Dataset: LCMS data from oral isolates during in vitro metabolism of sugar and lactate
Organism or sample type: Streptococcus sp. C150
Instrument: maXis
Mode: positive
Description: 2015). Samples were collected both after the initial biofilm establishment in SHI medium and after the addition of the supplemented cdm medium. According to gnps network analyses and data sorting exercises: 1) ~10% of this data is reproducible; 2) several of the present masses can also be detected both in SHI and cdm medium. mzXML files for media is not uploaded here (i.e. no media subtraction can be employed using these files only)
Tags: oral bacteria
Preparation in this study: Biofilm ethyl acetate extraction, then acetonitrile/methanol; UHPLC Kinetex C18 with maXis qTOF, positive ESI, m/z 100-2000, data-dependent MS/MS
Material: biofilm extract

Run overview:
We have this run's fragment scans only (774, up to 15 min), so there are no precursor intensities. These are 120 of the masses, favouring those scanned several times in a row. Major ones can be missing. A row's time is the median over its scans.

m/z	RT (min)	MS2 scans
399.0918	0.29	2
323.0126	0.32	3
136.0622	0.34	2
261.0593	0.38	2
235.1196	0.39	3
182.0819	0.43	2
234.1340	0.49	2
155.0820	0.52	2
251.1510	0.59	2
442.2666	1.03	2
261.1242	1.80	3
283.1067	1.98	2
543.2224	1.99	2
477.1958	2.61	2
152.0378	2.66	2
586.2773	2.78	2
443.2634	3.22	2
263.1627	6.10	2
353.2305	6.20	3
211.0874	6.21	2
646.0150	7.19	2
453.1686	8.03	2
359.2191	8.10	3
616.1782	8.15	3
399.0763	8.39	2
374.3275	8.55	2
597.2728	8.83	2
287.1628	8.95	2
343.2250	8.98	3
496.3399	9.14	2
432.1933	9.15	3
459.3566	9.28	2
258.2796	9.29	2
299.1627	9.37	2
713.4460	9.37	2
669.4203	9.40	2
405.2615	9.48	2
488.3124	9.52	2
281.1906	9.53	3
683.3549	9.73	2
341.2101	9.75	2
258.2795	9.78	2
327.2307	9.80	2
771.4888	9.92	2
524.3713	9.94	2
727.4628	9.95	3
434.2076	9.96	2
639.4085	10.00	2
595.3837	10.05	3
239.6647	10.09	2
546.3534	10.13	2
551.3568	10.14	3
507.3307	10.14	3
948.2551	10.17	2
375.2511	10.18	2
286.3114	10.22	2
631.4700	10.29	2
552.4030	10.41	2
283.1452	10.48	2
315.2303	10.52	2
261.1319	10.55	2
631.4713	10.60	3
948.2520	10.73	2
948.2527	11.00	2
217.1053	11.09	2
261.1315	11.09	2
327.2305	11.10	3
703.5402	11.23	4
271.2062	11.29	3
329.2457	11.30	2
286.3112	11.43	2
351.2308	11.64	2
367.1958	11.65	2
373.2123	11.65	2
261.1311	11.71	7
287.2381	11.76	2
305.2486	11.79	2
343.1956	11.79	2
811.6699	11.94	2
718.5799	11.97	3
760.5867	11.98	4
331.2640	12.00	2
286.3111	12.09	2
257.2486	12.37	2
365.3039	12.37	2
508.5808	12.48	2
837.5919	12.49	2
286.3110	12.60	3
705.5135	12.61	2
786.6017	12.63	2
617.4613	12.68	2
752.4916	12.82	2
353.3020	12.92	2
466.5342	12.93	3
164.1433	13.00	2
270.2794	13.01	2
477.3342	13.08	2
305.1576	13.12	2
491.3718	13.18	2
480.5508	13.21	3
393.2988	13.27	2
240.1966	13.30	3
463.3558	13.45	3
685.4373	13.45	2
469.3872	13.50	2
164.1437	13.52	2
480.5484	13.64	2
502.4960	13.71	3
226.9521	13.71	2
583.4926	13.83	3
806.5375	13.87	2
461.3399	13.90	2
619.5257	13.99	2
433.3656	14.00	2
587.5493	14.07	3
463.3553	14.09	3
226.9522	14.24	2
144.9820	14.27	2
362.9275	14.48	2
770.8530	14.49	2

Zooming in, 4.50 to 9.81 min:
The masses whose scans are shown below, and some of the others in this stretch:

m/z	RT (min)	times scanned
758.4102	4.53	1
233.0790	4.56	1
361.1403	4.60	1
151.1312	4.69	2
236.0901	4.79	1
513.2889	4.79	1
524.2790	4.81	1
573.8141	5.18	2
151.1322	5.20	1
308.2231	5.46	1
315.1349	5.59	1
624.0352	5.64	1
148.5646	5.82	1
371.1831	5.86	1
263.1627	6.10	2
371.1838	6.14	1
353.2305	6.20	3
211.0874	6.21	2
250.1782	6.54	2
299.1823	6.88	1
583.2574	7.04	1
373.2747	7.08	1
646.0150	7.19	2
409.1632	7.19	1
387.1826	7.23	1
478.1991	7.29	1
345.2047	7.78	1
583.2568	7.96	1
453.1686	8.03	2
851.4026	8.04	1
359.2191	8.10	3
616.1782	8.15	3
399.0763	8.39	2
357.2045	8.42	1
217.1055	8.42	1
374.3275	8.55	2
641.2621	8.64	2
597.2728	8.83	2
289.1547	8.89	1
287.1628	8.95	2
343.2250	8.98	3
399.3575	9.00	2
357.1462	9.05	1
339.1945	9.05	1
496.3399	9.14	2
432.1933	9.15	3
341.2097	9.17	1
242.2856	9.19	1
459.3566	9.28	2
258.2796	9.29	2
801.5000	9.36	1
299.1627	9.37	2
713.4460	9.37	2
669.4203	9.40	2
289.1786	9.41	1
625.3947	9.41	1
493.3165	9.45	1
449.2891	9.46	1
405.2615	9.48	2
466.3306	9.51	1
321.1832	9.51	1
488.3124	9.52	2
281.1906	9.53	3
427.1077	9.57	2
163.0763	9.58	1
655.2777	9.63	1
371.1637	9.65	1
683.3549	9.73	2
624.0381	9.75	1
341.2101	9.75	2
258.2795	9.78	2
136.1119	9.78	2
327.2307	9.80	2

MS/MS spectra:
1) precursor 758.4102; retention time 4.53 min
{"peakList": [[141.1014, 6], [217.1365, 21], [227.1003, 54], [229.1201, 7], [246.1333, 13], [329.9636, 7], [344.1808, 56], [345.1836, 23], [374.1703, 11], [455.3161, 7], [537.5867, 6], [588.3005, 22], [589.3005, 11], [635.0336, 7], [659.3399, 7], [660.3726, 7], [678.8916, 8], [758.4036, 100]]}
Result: Likely formula C37H55N7O10 ([M+H]+, ion C37H56N7O10+). This scan alone may not settle the call. (p = 0.80).
Structure candidates for C37H55N7O10 [M+H]+, most likely first:
CC(NC(=O)C(N)C(C)C)C(=O)N1CCCC1C(=O)NC(Cc1ccccc1)C(=O)N1CCCC1C(=O)NC(CCC(=O)O)C(=O)NC(C(=O)O)C(C)C (in silico) 0.16
not listed 0.84
Peak assignments:
141.1014 = C7H13N2O+
659.3399 = C32H47N6O9+ (loss of C5H9NO)
758.4036 = C37H56N7O10+ precursor

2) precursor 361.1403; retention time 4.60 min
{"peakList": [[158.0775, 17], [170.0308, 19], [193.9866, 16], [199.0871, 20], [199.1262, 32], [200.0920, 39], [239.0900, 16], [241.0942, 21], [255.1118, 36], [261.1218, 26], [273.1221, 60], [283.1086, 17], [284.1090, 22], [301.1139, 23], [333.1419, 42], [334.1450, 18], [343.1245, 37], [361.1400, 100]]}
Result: Tentative composition C18H21N2O6+. (p = 0.81).
Peak assignments:
199.0871 = C12H11N2O+
200.0920 = C9H14NO4+
239.0900 = C12H15O5+
255.1118 = C15H15N2O2+
261.1218 = C14H17N2O3+
273.1221 = C15H17N2O3+ (loss of C3H4O3)
283.1086 = C16H15N2O3+ (loss of C2H6O3)
284.1090 = C13H18NO6+ (loss of C5H3N)
333.1419 = C17H21N2O5+ (loss of CO)
343.1245 = C18H19N2O5+ (loss of H2O)
361.1400 = C18H21N2O6+ precursor

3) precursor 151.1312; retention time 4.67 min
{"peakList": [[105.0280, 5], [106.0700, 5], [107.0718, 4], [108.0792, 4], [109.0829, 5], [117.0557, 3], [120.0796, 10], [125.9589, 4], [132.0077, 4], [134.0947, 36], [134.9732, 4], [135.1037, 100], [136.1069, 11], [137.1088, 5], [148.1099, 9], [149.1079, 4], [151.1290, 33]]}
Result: Tentative composition C10H16N+. What was isolated is the M+1 isotope of that ion. (p = 0.58)

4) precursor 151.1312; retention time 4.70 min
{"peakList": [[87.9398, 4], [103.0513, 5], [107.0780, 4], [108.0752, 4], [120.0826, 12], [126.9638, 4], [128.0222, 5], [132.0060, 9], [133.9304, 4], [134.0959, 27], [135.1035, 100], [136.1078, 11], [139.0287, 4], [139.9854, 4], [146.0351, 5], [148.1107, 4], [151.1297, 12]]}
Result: Tentative composition C10H16N+. What was isolated is the M+1 isotope of that ion. (p = 0.64)

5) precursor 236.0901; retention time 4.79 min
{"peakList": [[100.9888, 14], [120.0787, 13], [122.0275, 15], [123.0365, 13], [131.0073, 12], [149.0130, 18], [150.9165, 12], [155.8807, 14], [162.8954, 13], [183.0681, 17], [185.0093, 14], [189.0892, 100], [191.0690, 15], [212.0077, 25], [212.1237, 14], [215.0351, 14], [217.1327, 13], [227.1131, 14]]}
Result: Neutral losses: CH3NO to 191.0690.

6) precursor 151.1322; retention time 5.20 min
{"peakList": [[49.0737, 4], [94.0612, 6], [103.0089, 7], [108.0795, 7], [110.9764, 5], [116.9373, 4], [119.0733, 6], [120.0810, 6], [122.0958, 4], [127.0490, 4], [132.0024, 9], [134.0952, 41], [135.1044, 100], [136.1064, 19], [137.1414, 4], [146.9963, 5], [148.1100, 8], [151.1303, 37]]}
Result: Tentative composition C10H16N+. What was isolated is the M+1 isotope of that ion. (p = 0.62)

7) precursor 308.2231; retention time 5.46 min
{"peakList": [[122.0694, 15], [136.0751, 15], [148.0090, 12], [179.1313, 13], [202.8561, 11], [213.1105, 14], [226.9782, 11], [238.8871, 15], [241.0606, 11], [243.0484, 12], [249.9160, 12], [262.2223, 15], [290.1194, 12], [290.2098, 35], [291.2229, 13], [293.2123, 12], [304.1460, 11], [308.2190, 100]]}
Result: Tentative composition C18H30NO3+.

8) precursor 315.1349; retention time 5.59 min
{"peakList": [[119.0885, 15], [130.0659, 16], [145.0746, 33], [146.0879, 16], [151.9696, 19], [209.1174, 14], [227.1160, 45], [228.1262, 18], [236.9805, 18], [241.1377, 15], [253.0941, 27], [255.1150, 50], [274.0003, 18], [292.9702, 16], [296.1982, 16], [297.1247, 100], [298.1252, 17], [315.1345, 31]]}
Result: Tentative composition C17H19N2O4+. (p = 0.84).
Peak assignments:
130.0659 = C9H8N+
145.0746 = C9H9N2+
227.1160 = C14H15N2O+ (loss of C3H4O3)
253.0941 = C15H13N2O2+ (loss of C2H6O2)
255.1150 = C15H15N2O2+ (loss of C2H4O2)
297.1247 = C17H17N2O3+ (loss of H2O)
315.1345 = C17H19N2O4+ precursor

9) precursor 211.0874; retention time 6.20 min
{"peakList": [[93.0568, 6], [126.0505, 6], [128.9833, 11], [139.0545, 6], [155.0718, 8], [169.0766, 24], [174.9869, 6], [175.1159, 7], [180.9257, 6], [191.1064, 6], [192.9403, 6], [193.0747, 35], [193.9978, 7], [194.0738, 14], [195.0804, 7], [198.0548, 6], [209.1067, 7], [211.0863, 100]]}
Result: Likely formula C13H10N2O ([M+H]+, ion C13H11N2O+).

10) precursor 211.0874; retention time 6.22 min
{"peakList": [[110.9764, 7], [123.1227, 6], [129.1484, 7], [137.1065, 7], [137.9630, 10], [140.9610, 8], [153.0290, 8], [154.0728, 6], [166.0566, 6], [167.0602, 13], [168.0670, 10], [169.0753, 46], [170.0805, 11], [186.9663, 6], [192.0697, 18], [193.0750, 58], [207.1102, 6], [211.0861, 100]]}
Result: Likely formula C13H10N2O ([M+H]+, ion C13H11N2O+). (p = 0.86).
Structure candidates for C13H10N2O [M+H]+, most likely first:
1-acetyl beta carboline, CC(=O)c1nccc2c1[nH]c1ccccc12 0.34
1-Vhb-carboline, C=Cc1nccc2c1[nH]c1c(O)cccc12 0.05
not listed 0.61
Peak assignments:
167.0602 = C11H7N2+ (loss of C2H4O)
169.0753 = C11H9N2+ (loss of C2H2O)
193.0750 = C13H9N2+ (loss of H2O)
211.0861 = C13H11N2O+ precursor

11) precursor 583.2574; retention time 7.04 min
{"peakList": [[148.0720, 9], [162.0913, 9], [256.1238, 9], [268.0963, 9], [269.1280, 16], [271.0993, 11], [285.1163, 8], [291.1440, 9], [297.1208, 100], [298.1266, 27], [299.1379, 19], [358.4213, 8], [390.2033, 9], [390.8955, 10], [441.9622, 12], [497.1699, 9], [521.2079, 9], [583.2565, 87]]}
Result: Tentative composition C33H35N4O6+. (p = 0.74).
Peak assignments:
148.0720 = C4H10N3O3+
162.0913 = C10H12NO+
268.0963 = C16H14NO3+
269.1280 = C16H17N2O2+
271.0993 = C17H11N4+
285.1163 = C11H17N4O5+
291.1440 = C14H19N4O3+
299.1379 = C17H19N2O3+
497.1699 = C29H25N2O6+ (loss of C4H10N2)
521.2079 = C32H29N2O5+ (loss of CH6N2O)
583.2565 = C33H35N4O6+ precursor

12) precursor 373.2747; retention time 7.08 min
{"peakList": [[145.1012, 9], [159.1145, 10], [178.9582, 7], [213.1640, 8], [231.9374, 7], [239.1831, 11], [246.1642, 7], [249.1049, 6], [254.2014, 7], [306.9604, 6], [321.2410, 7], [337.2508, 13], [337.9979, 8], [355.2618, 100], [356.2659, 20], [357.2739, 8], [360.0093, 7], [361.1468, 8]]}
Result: Likely formula C24H36O3 ([M+H]+, ion C24H37O3+). (p = 0.80). Class: Steroids and steroid derivatives.
Peak assignments:
145.1012 = C11H13+
213.1640 = C16H21+
321.2410 = C20H33O3+ (loss of C4H4)
337.2508 = C24H33O+ (loss of 2 H2O)
355.2618 = C24H35O2+ (loss of H2O)

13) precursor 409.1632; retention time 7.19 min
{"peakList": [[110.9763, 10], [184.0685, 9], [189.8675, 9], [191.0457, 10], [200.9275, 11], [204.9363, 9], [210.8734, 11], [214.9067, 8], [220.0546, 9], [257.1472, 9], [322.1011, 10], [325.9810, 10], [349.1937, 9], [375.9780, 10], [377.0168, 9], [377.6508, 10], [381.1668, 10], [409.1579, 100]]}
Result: Tentative composition C22H26NaO6+. This ion alone may not settle the call.

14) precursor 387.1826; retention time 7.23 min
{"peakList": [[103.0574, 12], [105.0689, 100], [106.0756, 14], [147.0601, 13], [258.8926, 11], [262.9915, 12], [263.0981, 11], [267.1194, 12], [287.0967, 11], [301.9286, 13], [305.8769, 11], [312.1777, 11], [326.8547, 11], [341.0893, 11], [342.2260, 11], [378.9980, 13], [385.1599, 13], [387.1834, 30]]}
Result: Tentative composition C22H27O6+. Much of the strong signal is not assigned to this ion.

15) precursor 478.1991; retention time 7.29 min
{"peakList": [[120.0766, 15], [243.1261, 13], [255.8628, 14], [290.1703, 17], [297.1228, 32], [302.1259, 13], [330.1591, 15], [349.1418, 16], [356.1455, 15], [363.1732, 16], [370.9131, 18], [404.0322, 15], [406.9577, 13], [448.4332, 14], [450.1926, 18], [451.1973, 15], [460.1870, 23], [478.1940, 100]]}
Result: Tentative composition C26H28N3O6+. This scan alone may not settle the call. (p = 0.76).
Peak assignments:
120.0766 = C3H10N3O2+
297.1228 = C17H17N2O3+
302.1259 = C19H16N3O+
330.1591 = C21H20N3O+
356.1455 = C20H22NO5+
460.1870 = C26H26N3O5+ (loss of H2O)
478.1940 = C26H28N3O6+ precursor

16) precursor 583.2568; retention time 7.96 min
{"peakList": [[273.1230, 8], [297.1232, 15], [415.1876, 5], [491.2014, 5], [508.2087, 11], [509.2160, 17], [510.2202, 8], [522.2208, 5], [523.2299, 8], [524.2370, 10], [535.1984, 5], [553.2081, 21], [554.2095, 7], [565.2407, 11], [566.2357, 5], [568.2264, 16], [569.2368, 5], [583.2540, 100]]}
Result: Tentative composition C33H35N4O6+. (p = 0.69). Class: Tetrapyrroles and derivatives.
Structure candidates for C33H34N4O6 [M+H]+, most likely first:
C=C=c1c(C)c(O)[nH]c1=C=c1[nH]c(=Cc2[nH]c(C=c3[nH]c(O)c(C)c3=C=C)c(C)c2CCC(=O)O)c(CCC(=O)O)c1C 0.05
C=C=c1c(C)c(O)[nH]c1=C=c1[nH]c(=Cc2[nH]c(C=c3[nH]c(O)c(C)c3=C=C)c(CCC(=O)O)c2C)c(C)c1CCC(=O)O 0.05
C=Cc1c(C=C2NC(=O)C(CCC(=O)O)=C2C)[nH]c(C=c2[nH]c(=CC3=NC(=O)C(CCC(=O)O)=C3C)c(C)c2C=C)c1C 0.05
not listed 0.85
Peak assignments:
273.1230 = C15H17N2O3+
491.2014 = C30H27N4O3+ (loss of C3H8O3)
508.2087 = C32H30NO5+ (loss of CH5N3O)
509.2160 = C30H29N4O4+ (loss of C3H6O2)
523.2299 = C31H31N4O4+ (loss of C2H4O2)
535.1984 = C31H27N4O5+
553.2081 = C31H29N4O6+ (loss of C2H6)
565.2407 = C33H33N4O5+ (loss of H2O)
569.2368 = C32H33N4O6+ (loss of CH2)
583.2540 = C33H35N4O6+ precursor

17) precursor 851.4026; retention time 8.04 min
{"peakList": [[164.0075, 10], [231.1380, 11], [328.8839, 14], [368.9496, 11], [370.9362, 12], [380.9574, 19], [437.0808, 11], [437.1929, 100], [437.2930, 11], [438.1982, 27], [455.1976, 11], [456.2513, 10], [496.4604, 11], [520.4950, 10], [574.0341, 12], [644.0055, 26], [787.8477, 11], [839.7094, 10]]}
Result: Tentative composition C48H60NaO12+. This scan alone may not settle the call.

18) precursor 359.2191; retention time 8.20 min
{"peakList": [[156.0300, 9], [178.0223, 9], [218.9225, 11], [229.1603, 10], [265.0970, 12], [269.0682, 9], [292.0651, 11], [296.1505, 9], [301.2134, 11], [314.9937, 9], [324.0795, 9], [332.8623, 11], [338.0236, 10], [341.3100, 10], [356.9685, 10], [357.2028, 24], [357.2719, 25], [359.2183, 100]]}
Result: Tentative composition C20H32NaO4+. This scan alone may not settle the call.

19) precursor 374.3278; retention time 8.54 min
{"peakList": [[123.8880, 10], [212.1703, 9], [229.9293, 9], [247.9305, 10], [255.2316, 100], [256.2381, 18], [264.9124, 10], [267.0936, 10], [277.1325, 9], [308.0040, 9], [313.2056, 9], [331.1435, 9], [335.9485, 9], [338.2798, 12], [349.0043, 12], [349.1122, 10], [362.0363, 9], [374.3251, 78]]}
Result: Tentative composition C21H44NO4+. (p = 0.58).
Peak assignments:
255.2316 = C16H31O2+
374.3251 = C21H44NO4+ precursor

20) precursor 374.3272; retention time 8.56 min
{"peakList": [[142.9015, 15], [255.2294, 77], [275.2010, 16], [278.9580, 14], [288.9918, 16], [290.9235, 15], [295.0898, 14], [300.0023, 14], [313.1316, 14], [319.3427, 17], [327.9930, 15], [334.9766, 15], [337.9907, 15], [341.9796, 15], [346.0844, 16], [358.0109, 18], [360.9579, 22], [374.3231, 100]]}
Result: Tentative composition C21H44NO4+. Much of the strong signal is not assigned to this ion.

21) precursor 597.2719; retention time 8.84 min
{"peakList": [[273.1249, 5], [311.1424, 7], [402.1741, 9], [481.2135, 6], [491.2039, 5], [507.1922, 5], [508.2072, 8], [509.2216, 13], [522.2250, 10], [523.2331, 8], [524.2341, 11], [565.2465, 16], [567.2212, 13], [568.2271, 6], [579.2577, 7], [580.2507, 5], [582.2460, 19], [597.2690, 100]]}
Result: Neutral losses: H2O to 579.2577, CH4O to 565.2465. Candidate ion formulas, none certain: C32H42N2O7P+, score 0.10.

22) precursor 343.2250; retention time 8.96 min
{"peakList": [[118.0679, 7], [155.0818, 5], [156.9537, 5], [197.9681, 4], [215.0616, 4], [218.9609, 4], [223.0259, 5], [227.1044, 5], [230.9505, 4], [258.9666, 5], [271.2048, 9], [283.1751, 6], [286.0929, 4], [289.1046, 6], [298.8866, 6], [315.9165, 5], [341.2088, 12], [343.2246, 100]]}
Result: Tentative composition C20H32NaO3+. This ion alone may not settle the call.

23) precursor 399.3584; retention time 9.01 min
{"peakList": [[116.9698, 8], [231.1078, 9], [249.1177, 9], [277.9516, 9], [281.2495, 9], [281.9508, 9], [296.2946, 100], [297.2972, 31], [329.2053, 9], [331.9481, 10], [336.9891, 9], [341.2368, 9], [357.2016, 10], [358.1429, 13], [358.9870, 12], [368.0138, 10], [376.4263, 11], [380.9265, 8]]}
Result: Tentative composition C23H47N2O3+. (p = 0.55).
Structure candidates for C23H46N2O3 [M+H]+, most likely first:
pendecamaine, CCCCCCCCCCCCCCCC(=O)NCCC[N+](C)(C)CC(=O)[O-] 0.49
not listed 0.51
Peak assignments:
281.2495 = C18H33O2+
296.2946 = C19H38NO+

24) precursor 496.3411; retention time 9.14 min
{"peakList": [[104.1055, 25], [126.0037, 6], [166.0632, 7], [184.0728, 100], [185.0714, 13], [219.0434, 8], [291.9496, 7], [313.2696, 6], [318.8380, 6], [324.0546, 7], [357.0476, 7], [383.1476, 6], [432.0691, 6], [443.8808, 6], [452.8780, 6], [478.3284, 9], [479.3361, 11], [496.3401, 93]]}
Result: LPC 16:0, C24H50NO7P, [M+H]+; lysophosphatidylcholine by its class-specific fragments.
Peak assignments:
104.1055 = C5H14NO+
184.0728 = C5H15NO4P+
313.2696 = C19H37O3+
478.3284 = C24H49NO6P+ (loss of H2O)
496.3401 = C24H51NO7P+ precursor

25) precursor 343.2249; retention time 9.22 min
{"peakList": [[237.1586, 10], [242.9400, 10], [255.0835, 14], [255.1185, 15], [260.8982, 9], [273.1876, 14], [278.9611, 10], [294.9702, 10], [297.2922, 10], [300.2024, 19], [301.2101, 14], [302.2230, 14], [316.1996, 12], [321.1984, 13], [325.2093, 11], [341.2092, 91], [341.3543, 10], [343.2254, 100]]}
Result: Tentative composition C20H32NaO3+. This scan alone may not settle the call.

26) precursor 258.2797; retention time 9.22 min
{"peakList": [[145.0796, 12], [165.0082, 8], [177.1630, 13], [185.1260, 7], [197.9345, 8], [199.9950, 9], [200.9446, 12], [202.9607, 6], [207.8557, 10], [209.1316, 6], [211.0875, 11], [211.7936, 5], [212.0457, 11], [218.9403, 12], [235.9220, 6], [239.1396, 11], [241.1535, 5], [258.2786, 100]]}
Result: Tentative composition C16H36NO+. This scan alone may not settle the call.

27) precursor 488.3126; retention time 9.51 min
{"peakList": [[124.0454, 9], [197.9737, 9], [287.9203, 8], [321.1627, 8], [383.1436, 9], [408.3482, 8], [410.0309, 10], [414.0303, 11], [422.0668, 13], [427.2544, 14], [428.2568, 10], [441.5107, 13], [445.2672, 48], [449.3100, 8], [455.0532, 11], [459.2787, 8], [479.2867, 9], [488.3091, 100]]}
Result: Tentatively the lipid LPE O-18:1 (C23H48NO6P, [M+Na]+).

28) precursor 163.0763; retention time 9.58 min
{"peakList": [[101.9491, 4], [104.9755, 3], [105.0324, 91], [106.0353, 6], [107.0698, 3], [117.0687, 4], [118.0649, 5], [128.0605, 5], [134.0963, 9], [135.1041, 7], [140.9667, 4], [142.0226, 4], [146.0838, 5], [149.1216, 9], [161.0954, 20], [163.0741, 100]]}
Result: Likely formula C10H10O2 ([M+H]+, ion C10H11O2+). (p = 0.92).
Structure candidates for C10H10O2 [M+H]+, most likely first:
Benzoylacetone, CC(=O)CC(=O)c1ccccc1 0.38
1-(7-methoxycyclohepta-1,3,4,6-tetraen-1-yl)ethanone, COC1=CC=C=CC=C1C(C)=O 0.21
Allyl benzoate, C=CCOC(=O)c1ccccc1 0.09
not listed 0.32
Peak assignments:
105.0324 = C7H5O+ (loss of C3H6O)
163.0741 = C10H11O2+ precursor

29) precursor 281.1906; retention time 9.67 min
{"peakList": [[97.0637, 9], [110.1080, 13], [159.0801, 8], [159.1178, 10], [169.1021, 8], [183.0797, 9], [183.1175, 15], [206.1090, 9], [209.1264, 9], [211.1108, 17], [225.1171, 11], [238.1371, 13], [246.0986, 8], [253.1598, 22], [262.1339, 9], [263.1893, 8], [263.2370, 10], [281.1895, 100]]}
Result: Tentative composition C20H25O+.

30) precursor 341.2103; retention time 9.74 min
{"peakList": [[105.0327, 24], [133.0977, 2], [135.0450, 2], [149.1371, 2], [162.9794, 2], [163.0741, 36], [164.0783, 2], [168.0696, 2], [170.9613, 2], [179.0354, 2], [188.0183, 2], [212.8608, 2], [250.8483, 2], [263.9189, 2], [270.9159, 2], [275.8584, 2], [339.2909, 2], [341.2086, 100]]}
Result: Tentative composition C22H29O3+. This scan alone may not settle the call. (p = 0.67).
Peak assignments:
105.0327 = C7H5O+
135.0450 = C8H7O2+
163.0741 = C10H11O2+
341.2086 = C22H29O3+ precursor

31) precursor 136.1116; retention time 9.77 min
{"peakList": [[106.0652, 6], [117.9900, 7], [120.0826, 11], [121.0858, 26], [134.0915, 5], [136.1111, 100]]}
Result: Composition C9H14N+; not identified further. This scan alone may not settle the call.

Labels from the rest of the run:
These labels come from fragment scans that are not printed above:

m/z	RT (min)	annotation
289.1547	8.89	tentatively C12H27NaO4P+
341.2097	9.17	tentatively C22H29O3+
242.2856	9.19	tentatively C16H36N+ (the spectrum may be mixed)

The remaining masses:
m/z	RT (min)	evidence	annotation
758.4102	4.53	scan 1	probably C37H55N7O10 [M+H]+
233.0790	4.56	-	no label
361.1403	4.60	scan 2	tentatively C18H21N2O6+
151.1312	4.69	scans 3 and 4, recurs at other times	perhaps an isotope peak of C10H16N+ (perhaps background, or a peak's tail)
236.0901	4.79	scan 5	no label
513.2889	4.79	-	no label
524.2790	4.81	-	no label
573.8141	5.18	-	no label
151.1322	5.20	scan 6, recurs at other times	perhaps an isotope peak of C10H16N+ (perhaps background, or a peak's tail)
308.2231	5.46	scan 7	tentatively C18H30NO3+
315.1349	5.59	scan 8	tentatively C17H19N2O4+
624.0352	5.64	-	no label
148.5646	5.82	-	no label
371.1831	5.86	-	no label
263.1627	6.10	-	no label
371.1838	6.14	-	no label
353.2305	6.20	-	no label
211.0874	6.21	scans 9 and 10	probably C13H10N2O [M+H]+
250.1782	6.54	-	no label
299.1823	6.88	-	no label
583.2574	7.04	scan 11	tentatively C33H35N4O6+
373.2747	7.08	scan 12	probably C24H36O3 [M+H]+
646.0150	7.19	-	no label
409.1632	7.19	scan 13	tentatively C22H26NaO6+
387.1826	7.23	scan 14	tentatively C22H27O6+ (the spectrum may be mixed)
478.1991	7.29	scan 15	tentatively C26H28N3O6+
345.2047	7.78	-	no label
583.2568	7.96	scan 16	tentatively C33H35N4O6+
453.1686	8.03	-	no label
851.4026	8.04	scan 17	tentatively C48H60NaO12+
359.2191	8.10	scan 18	tentatively C20H32NaO4+
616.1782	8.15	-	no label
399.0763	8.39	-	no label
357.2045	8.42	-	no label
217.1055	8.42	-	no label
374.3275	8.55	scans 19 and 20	tentatively C21H44NO4+
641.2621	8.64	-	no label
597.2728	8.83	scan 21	no label
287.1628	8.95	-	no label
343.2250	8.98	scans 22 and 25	tentatively C20H32NaO3+
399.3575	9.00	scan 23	tentatively C23H47N2O3+
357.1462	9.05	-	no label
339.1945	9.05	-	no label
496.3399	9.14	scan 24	LPC 16:0, C24H50NO7P [M+H]+
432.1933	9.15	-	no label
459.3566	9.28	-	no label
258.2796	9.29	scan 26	tentatively C16H36NO+
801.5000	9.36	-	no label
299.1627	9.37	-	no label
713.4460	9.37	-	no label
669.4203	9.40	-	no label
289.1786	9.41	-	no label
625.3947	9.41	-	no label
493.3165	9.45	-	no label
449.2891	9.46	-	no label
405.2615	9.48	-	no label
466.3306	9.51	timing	probably [M+H]+ of the molecule that gives 488.3124 (tentatively LPE O-18:1)
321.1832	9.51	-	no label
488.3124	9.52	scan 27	tentatively LPE O-18:1, C23H48NO6P [M+Na]+
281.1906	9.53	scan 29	tentatively C20H25O+
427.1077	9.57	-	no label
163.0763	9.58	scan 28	probably C10H10O2 [M+H]+
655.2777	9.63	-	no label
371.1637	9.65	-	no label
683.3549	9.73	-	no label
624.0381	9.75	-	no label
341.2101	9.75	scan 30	tentatively C22H29O3+
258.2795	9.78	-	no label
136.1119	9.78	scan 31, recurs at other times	probably C9H14N+ (perhaps background, or a peak's tail)
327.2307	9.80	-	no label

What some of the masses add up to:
- At 9.52 min, 2 masses probably come from one molecule, tentatively LPE O-18:1 (C23H48NO6P): 488.3124 [M+Na]+ and 466.3306 [M+H]+.